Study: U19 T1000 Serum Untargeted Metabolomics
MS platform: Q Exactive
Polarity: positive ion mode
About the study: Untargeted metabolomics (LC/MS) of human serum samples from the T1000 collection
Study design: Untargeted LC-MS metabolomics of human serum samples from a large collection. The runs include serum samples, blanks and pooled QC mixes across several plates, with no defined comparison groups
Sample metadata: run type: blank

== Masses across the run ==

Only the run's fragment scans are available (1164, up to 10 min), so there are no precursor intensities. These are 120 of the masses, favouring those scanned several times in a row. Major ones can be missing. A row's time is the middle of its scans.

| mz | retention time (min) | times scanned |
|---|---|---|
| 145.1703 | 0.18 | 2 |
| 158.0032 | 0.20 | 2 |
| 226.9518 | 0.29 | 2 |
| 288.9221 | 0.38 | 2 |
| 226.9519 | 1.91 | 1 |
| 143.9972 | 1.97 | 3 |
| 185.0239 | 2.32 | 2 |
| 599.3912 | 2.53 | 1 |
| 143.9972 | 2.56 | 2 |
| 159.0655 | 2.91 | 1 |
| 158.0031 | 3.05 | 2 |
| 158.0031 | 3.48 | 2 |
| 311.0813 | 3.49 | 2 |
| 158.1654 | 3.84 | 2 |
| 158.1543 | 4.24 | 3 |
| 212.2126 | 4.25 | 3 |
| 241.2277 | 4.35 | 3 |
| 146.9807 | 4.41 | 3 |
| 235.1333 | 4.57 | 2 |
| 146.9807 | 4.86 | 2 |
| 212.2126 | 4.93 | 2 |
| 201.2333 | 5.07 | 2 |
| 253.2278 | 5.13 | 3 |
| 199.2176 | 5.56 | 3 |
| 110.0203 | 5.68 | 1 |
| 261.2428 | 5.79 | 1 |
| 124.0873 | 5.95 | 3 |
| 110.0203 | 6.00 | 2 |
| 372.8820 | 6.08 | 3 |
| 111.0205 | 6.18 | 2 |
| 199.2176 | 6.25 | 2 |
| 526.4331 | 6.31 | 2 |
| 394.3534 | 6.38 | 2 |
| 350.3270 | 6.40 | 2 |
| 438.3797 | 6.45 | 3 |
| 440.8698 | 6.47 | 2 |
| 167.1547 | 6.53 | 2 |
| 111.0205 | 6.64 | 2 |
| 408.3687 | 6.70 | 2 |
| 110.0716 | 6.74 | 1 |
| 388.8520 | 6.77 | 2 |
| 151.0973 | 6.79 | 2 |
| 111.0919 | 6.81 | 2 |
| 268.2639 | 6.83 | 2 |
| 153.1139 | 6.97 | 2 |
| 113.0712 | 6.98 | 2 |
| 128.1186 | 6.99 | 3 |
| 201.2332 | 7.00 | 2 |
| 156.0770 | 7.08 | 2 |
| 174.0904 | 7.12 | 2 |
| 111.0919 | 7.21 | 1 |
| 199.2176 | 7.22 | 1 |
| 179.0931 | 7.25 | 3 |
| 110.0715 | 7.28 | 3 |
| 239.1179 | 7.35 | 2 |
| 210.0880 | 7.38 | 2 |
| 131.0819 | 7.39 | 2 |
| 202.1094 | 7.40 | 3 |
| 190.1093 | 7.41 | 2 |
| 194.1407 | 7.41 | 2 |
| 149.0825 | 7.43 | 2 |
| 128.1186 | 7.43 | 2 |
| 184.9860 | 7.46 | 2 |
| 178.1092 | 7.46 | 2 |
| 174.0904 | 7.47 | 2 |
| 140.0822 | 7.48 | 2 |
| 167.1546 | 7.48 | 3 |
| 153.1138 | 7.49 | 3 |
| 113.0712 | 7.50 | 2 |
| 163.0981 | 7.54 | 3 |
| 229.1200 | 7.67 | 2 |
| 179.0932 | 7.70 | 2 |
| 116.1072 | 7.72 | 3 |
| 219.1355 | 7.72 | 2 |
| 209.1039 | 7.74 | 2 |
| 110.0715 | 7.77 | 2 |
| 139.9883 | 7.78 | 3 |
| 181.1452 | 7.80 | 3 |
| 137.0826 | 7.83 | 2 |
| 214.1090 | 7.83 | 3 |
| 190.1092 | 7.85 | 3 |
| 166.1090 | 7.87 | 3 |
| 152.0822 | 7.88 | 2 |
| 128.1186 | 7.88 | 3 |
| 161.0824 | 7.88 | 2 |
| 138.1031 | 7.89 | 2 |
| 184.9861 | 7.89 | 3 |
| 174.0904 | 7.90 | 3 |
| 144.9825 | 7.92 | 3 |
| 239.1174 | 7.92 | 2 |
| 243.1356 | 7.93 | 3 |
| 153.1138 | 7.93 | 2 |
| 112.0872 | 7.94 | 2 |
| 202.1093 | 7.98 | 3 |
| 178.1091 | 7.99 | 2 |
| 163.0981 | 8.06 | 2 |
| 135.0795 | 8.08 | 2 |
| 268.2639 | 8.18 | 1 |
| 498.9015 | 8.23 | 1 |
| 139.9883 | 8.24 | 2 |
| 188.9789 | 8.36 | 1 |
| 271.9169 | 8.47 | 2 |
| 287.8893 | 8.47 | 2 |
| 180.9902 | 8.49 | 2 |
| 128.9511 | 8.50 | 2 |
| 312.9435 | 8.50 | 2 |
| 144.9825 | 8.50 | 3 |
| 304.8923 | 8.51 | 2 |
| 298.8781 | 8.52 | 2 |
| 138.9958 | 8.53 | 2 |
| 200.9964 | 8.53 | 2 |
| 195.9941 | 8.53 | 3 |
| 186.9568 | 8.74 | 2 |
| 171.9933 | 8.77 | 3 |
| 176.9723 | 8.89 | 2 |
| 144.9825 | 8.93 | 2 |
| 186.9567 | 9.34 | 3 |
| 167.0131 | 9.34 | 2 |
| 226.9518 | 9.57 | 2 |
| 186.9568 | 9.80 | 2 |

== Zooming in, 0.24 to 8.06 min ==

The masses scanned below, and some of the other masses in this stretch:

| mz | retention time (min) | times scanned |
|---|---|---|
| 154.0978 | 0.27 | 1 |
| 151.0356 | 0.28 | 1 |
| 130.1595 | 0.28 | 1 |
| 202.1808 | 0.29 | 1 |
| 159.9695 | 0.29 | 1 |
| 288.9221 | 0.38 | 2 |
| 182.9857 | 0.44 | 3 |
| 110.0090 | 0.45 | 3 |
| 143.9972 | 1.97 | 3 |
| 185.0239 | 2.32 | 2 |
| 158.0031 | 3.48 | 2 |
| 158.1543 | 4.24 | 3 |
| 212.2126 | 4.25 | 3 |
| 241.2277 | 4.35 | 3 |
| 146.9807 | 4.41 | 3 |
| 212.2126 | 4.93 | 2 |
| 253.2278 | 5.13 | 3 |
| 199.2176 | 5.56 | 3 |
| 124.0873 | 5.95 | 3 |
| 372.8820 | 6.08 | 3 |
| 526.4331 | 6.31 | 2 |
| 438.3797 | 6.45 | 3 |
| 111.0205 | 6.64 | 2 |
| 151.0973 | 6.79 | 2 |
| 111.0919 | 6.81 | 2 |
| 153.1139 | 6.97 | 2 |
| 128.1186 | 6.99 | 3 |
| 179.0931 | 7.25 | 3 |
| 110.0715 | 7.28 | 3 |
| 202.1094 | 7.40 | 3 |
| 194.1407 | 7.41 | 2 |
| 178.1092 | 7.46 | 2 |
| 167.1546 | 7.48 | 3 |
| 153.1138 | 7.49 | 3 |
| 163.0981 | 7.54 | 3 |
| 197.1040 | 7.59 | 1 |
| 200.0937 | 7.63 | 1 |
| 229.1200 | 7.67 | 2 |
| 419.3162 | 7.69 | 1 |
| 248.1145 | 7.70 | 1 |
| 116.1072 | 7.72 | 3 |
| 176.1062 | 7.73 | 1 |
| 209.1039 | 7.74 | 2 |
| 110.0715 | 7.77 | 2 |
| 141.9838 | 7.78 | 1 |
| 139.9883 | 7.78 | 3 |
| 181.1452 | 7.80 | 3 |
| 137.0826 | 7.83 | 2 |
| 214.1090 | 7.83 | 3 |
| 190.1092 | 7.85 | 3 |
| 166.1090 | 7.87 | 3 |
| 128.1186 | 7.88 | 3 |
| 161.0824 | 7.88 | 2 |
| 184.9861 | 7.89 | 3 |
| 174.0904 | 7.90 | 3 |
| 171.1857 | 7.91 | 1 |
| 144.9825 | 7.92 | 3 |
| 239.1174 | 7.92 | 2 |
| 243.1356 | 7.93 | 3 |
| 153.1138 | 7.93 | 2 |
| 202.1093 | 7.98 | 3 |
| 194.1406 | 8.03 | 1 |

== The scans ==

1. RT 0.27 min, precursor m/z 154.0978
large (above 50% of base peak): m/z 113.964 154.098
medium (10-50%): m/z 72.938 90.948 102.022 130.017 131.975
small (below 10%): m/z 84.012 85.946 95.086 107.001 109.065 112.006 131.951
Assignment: Low-mass fragments fit 109.065 C7H9O+, 95.086 C7H11+.

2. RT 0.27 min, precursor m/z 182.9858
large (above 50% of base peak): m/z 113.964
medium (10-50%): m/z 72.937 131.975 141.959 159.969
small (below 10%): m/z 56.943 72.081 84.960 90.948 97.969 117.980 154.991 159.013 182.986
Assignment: Reads as inorganic or metal-containing ion.

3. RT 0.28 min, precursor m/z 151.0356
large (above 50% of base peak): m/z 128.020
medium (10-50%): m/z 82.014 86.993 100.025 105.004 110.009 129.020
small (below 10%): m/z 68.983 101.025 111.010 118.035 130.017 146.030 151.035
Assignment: Reads as magnesium adduct ion (MgC5H7N2O2+).

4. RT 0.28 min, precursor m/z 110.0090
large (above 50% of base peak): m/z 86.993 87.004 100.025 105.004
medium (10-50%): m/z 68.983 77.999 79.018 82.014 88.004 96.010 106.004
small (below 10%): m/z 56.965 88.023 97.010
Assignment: Reads as magnesium adduct ion (MgC3H4NO2+).

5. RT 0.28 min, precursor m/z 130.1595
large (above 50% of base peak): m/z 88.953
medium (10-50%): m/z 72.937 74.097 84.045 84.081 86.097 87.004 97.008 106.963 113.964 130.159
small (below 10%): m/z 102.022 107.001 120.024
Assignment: Best ion formula, uncertain: C8H20N+. This scan alone may not settle the call. Much of the strong signal is not assigned to this ion.

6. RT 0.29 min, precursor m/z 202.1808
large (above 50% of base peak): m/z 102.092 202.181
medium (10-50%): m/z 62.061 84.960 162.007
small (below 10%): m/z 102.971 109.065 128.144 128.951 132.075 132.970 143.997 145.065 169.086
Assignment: [M+H]+ of C11H23NO2; a weak lead is 4-Hydroxy-1-(2-hydroxyethyl)-2,2,6,6-tetramethylpiperidine, CC1(C)CC(O)CC(C)(C)N1CCO or something close to it.
Chance of each structure for C11H23NO2 [M+H]+:
  35% 4-Hydroxy-1-(2-hydroxyethyl)-2,2,6,6-tetramethylpiperidine, CC1(C)CC(O)CC(C)(C)N1CCO
  65% something else
Peaks:
  62.061 = C2H8NO+
  102.092 = C5H12NO+
  109.065 = C7H9O+
  128.144 = C8H18N+ loss of C3H6O2
  202.181 = C11H24NO2+ precursor

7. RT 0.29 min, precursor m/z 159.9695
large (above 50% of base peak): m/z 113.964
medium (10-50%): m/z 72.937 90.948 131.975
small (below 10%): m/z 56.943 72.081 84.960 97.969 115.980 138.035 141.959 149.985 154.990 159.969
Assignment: Reads as inorganic or metal-containing ion.

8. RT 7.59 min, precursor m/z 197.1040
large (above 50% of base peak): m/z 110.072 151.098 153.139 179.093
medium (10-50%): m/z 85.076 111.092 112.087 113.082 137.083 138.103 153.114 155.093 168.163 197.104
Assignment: Best ion formula, uncertain: C8H13N4O2+.
Peaks:
  85.076 = C4H9N2+
  110.072 = C5H8N3+ loss of C3H5NO2
  111.092 = C6H11N2+ loss of C2H2N2O2
  112.087 = C5H10N3+ loss of C3H3NO2
  113.082 = C4H9N4+ loss of C4H4O2
  137.083 = C6H9N4+ loss of C2H4O2
  138.103 = C7H12N3+ loss of CHNO2
  151.098 = C7H11N4+ loss of CH2O2
  153.114 = C7H13N4+ loss of CO2
  155.093 = C6H11N4O+ loss of C2H2O
  179.093 = C8H11N4O+ loss of H2O
  197.104 = C8H13N4O2+ precursor

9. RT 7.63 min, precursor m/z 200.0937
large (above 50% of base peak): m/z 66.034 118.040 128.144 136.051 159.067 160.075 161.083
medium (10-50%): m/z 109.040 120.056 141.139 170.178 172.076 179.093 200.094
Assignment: Best ion formula, uncertain: C10H10N5+. Possibly formed in the source.
Peaks:
  66.034 = C4H4N+
  118.040 = C6H4N3+ loss of C4H6N2
  120.056 = C6H6N3+ loss of C4H4N2
  159.067 = C8H7N4+ loss of C2H3N
  160.075 = C8H8N4+•
  161.083 = C8H9N4+ loss of C2HN
  200.094 = C10H10N5+ precursor

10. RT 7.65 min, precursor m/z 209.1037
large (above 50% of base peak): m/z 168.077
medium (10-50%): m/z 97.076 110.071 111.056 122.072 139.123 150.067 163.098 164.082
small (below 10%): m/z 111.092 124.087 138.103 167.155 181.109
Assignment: Best ion formula, uncertain: C9H13N4O2+.
Peaks:
  97.076 = C5H9N2+
  110.071 = C5H8N3+ loss of C4H5NO2
  111.056 = C5H7N2O+ loss of C4H6N2O
  111.092 = C6H11N2+ loss of C3H2N2O2
  122.072 = C6H8N3+ loss of C3H5NO2
  124.087 = C6H10N3+ loss of C3H3NO2
  138.103 = C7H12N3+ loss of C2HNO2
  150.067 = C7H8N3O+ loss of C2H5NO
  163.098 = C8H11N4+ loss of CH2O2
  164.082 = C8H10N3O+ loss of CH3NO
  168.077 = C7H10N3O2+ loss of C2H3N
  181.109 = C8H13N4O+ loss of CO

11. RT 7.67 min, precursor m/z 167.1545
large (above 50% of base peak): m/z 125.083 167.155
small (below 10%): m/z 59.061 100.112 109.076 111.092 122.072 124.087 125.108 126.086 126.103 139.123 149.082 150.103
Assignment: Best ion formula, uncertain: C10H19N2+. This spectrum alone may not be enough to confirm it.

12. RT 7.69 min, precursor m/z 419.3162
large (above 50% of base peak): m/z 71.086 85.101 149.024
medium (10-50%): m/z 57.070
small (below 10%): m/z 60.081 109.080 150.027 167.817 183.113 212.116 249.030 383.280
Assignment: Tentative formulas, best first: C26H43O4+ 0.84. The first would be C26H42O4 as [M+H]+. Under C26H43O4+: peaks explained: 149.024 C8H5O3+, 85.101 C6H13+, 71.086 C5H11+, 57.070 C4H9+. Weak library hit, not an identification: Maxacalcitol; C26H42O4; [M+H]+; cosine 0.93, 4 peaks.

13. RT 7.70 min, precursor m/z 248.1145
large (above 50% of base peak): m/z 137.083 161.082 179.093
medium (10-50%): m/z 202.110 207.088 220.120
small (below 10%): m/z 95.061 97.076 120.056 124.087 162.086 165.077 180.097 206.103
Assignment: Best ion formula, uncertain: C11H14N5O2+.
Peaks:
  95.061 = C5H7N2+
  97.076 = C5H9N2+
  120.056 = C6H6N3+
  124.087 = C6H10N3+
  137.083 = C6H9N4+
  161.082 = C8H9N4+ loss of C3H5NO2
  165.077 = C7H9N4O+ loss of C4H5NO
  179.093 = C8H11N4O+ loss of C3H3NO
  202.110 = C10H12N5+ loss of CH2O2
  206.103 = C9H12N5O+ loss of C2H2O
  207.088 = C9H11N4O2+ loss of C2H3N
  220.120 = C10H14N5O+ loss of CO

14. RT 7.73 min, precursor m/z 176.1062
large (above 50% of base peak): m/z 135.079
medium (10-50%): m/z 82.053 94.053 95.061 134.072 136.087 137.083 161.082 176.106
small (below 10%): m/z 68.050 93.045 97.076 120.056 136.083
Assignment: Low-mass fragments fit 161.082 C8H9N4+, 137.083 C6H9N4+, 136.087 C7H10N3+, 134.072 C7H8N3+, 120.056 C6H6N3+, 68.050 C4H6N+.

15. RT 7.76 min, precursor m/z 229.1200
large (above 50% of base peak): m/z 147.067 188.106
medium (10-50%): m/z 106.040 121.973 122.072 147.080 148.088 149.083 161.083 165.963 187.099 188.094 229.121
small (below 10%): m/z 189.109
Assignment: Best ion formula, uncertain: C11H13N6+. This spectrum alone may not be enough to confirm it.
Peaks:
  106.040 = C5H4N3+
  122.072 = C6H8N3+
  147.067 = C7H7N4+ loss of C4H6N2
  147.080 = C8H9N3+•
  148.088 = C8H10N3+ loss of C3H3N3
  149.083 = C7H9N4+ loss of C4H4N2
  161.083 = C8H9N4+ loss of C3H4N2
  187.099 = C10H11N4+ loss of CH2N2
  188.094 = C9H10N5+ loss of C2H3N
  188.106 = C10H12N4+•
  229.121 = C11H13N6+ precursor

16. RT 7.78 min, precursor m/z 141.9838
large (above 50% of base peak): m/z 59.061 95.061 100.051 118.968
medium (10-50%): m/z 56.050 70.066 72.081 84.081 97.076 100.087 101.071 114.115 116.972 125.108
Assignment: Unassigned.

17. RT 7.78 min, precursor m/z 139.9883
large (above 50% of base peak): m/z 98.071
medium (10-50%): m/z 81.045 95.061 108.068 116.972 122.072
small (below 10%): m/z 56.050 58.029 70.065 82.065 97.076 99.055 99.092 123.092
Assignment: Unknown.

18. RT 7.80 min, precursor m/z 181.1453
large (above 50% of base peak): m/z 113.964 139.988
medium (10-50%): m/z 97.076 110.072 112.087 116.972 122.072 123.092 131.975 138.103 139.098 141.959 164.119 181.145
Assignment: Ion formula C9H17N4+; adduct and structure open. Another ion of the same compound would help confirm this.

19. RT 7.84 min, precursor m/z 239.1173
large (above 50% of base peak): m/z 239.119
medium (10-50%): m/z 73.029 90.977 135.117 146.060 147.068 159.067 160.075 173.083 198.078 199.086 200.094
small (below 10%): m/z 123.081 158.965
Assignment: Likely formula C15H14N2O ([M+H]+, ion C15H15N2O+). This scan alone may not settle the call.
Peaks:
  123.081 = C8H11O+
  146.060 = C9H8NO+ loss of C6H7N
  147.068 = C9H9NO+•
  160.075 = C10H10NO+ loss of C5H5N
  199.086 = C12H11N2O+ loss of C3H4
  200.094 = C12H12N2O+•
  239.119 = C15H15N2O+ precursor

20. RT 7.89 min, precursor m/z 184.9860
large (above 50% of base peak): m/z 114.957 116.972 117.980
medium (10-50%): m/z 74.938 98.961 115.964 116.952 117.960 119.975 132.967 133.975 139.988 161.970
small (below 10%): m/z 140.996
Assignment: Reads as inorganic or metal-containing ion. This scan alone may not settle the call.

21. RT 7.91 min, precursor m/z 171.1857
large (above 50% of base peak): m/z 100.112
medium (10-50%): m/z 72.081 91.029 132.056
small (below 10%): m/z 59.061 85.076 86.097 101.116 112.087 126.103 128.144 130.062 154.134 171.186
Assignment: Likely formula C10H22N2 ([M+H]+, ion C10H23N2+).
Peaks:
  72.081 = C4H10N+ loss of C6H13N
  86.097 = C5H12N+ loss of C5H11N
  100.112 = C6H14N+ loss of C4H9N
  128.144 = C8H18N+ loss of C2H5N
  171.186 = C10H23N2+ precursor

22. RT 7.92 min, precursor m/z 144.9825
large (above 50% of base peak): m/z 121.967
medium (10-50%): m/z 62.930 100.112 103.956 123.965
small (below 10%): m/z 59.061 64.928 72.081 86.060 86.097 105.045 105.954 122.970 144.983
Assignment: Reads as inorganic or metal-containing ion.

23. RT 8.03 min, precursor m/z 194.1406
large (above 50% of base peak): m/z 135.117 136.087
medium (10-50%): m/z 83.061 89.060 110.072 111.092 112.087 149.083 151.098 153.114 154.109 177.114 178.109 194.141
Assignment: Ion formula C9H16N5+; adduct and structure open. This scan alone may not settle the call.
Peaks:
  83.061 = C4H7N2+
  110.072 = C5H8N3+ loss of C4H8N2
  111.092 = C6H11N2+ loss of C3H5N3
  112.087 = C5H10N3+ loss of C4H6N2
  136.087 = C7H10N3+ loss of C2H6N2
  149.083 = C7H9N4+ loss of C2H7N
  151.098 = C7H11N4+ loss of C2H5N
  153.114 = C7H13N4+ loss of C2H3N
  154.109 = C6H12N5+ loss of C3H4
  178.109 = C8H12N5+ loss of CH4
  194.141 = C9H16N5+ precursor

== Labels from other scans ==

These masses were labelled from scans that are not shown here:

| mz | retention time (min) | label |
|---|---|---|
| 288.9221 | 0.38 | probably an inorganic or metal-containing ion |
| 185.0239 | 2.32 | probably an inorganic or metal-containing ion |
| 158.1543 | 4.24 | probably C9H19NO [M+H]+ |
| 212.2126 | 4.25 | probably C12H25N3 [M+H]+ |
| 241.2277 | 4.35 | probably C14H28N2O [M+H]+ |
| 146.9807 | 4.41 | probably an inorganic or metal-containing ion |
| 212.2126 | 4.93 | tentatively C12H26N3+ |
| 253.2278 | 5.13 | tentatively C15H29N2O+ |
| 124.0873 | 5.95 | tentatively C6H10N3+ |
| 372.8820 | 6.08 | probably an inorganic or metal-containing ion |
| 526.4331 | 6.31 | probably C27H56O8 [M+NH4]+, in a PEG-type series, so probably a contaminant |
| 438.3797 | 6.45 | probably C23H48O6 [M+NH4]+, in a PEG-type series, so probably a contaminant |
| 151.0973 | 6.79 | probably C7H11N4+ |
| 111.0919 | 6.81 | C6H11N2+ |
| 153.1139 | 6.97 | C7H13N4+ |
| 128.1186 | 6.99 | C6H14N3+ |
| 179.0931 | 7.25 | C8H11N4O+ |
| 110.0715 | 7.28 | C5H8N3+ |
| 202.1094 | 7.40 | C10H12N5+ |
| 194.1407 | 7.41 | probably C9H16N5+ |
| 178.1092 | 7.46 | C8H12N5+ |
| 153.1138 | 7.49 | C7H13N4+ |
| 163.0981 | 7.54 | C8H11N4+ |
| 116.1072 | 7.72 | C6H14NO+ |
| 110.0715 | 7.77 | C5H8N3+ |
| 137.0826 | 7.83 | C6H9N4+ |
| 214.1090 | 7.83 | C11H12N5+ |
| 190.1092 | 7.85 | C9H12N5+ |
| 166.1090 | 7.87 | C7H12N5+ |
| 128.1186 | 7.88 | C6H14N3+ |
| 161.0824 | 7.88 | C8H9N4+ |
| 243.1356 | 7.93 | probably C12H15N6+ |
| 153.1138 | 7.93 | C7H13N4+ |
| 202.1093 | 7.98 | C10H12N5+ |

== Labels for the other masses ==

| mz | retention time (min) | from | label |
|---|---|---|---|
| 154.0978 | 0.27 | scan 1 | unassigned |
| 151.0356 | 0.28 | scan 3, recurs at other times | probably a magnesium adduct ion (perhaps background, or a peak's tail) |
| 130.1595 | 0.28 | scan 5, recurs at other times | tentatively C8H20N+ (the spectrum may be mixed) (perhaps background, or a peak's tail) |
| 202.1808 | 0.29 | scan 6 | tentatively 4-Hydroxy-1-(2-hydroxyethyl)-2,2,6,6-tetramethylpiperidine or an isomer, C11H23NO2 [M+H]+, usually a lab contaminant |
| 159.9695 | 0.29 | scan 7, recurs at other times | probably an inorganic or metal-containing ion (perhaps background, or a peak's tail) |
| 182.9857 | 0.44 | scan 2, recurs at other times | probably an inorganic or metal-containing ion (perhaps background, or a peak's tail) |
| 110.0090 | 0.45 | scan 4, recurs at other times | probably a magnesium adduct ion (perhaps background, or a peak's tail) |
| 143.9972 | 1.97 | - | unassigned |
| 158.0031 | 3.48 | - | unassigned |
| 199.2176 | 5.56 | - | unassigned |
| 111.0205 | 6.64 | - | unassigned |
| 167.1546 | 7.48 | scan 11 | tentatively C10H19N2+ |
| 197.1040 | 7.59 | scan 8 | tentatively C8H13N4O2+ |
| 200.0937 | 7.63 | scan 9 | tentatively C10H10N5+ |
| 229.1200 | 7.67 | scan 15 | tentatively C11H13N6+ |
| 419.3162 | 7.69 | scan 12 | unassigned |
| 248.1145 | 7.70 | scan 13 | tentatively C11H14N5O2+ |
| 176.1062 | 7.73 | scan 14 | unassigned |
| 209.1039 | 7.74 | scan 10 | tentatively C9H13N4O2+ |
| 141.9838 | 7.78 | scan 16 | unassigned |
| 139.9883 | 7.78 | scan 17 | unassigned |
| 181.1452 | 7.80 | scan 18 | probably C9H17N4+ |
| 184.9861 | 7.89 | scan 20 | probably an inorganic or metal-containing ion |
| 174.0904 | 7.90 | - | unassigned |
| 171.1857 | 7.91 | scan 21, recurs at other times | probably C10H22N2 [M+H]+ (perhaps background, or a peak's tail) |
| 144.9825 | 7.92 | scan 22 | probably an inorganic or metal-containing ion |
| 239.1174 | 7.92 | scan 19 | probably C15H14N2O [M+H]+ |
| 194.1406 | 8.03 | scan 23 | probably C9H16N5+ |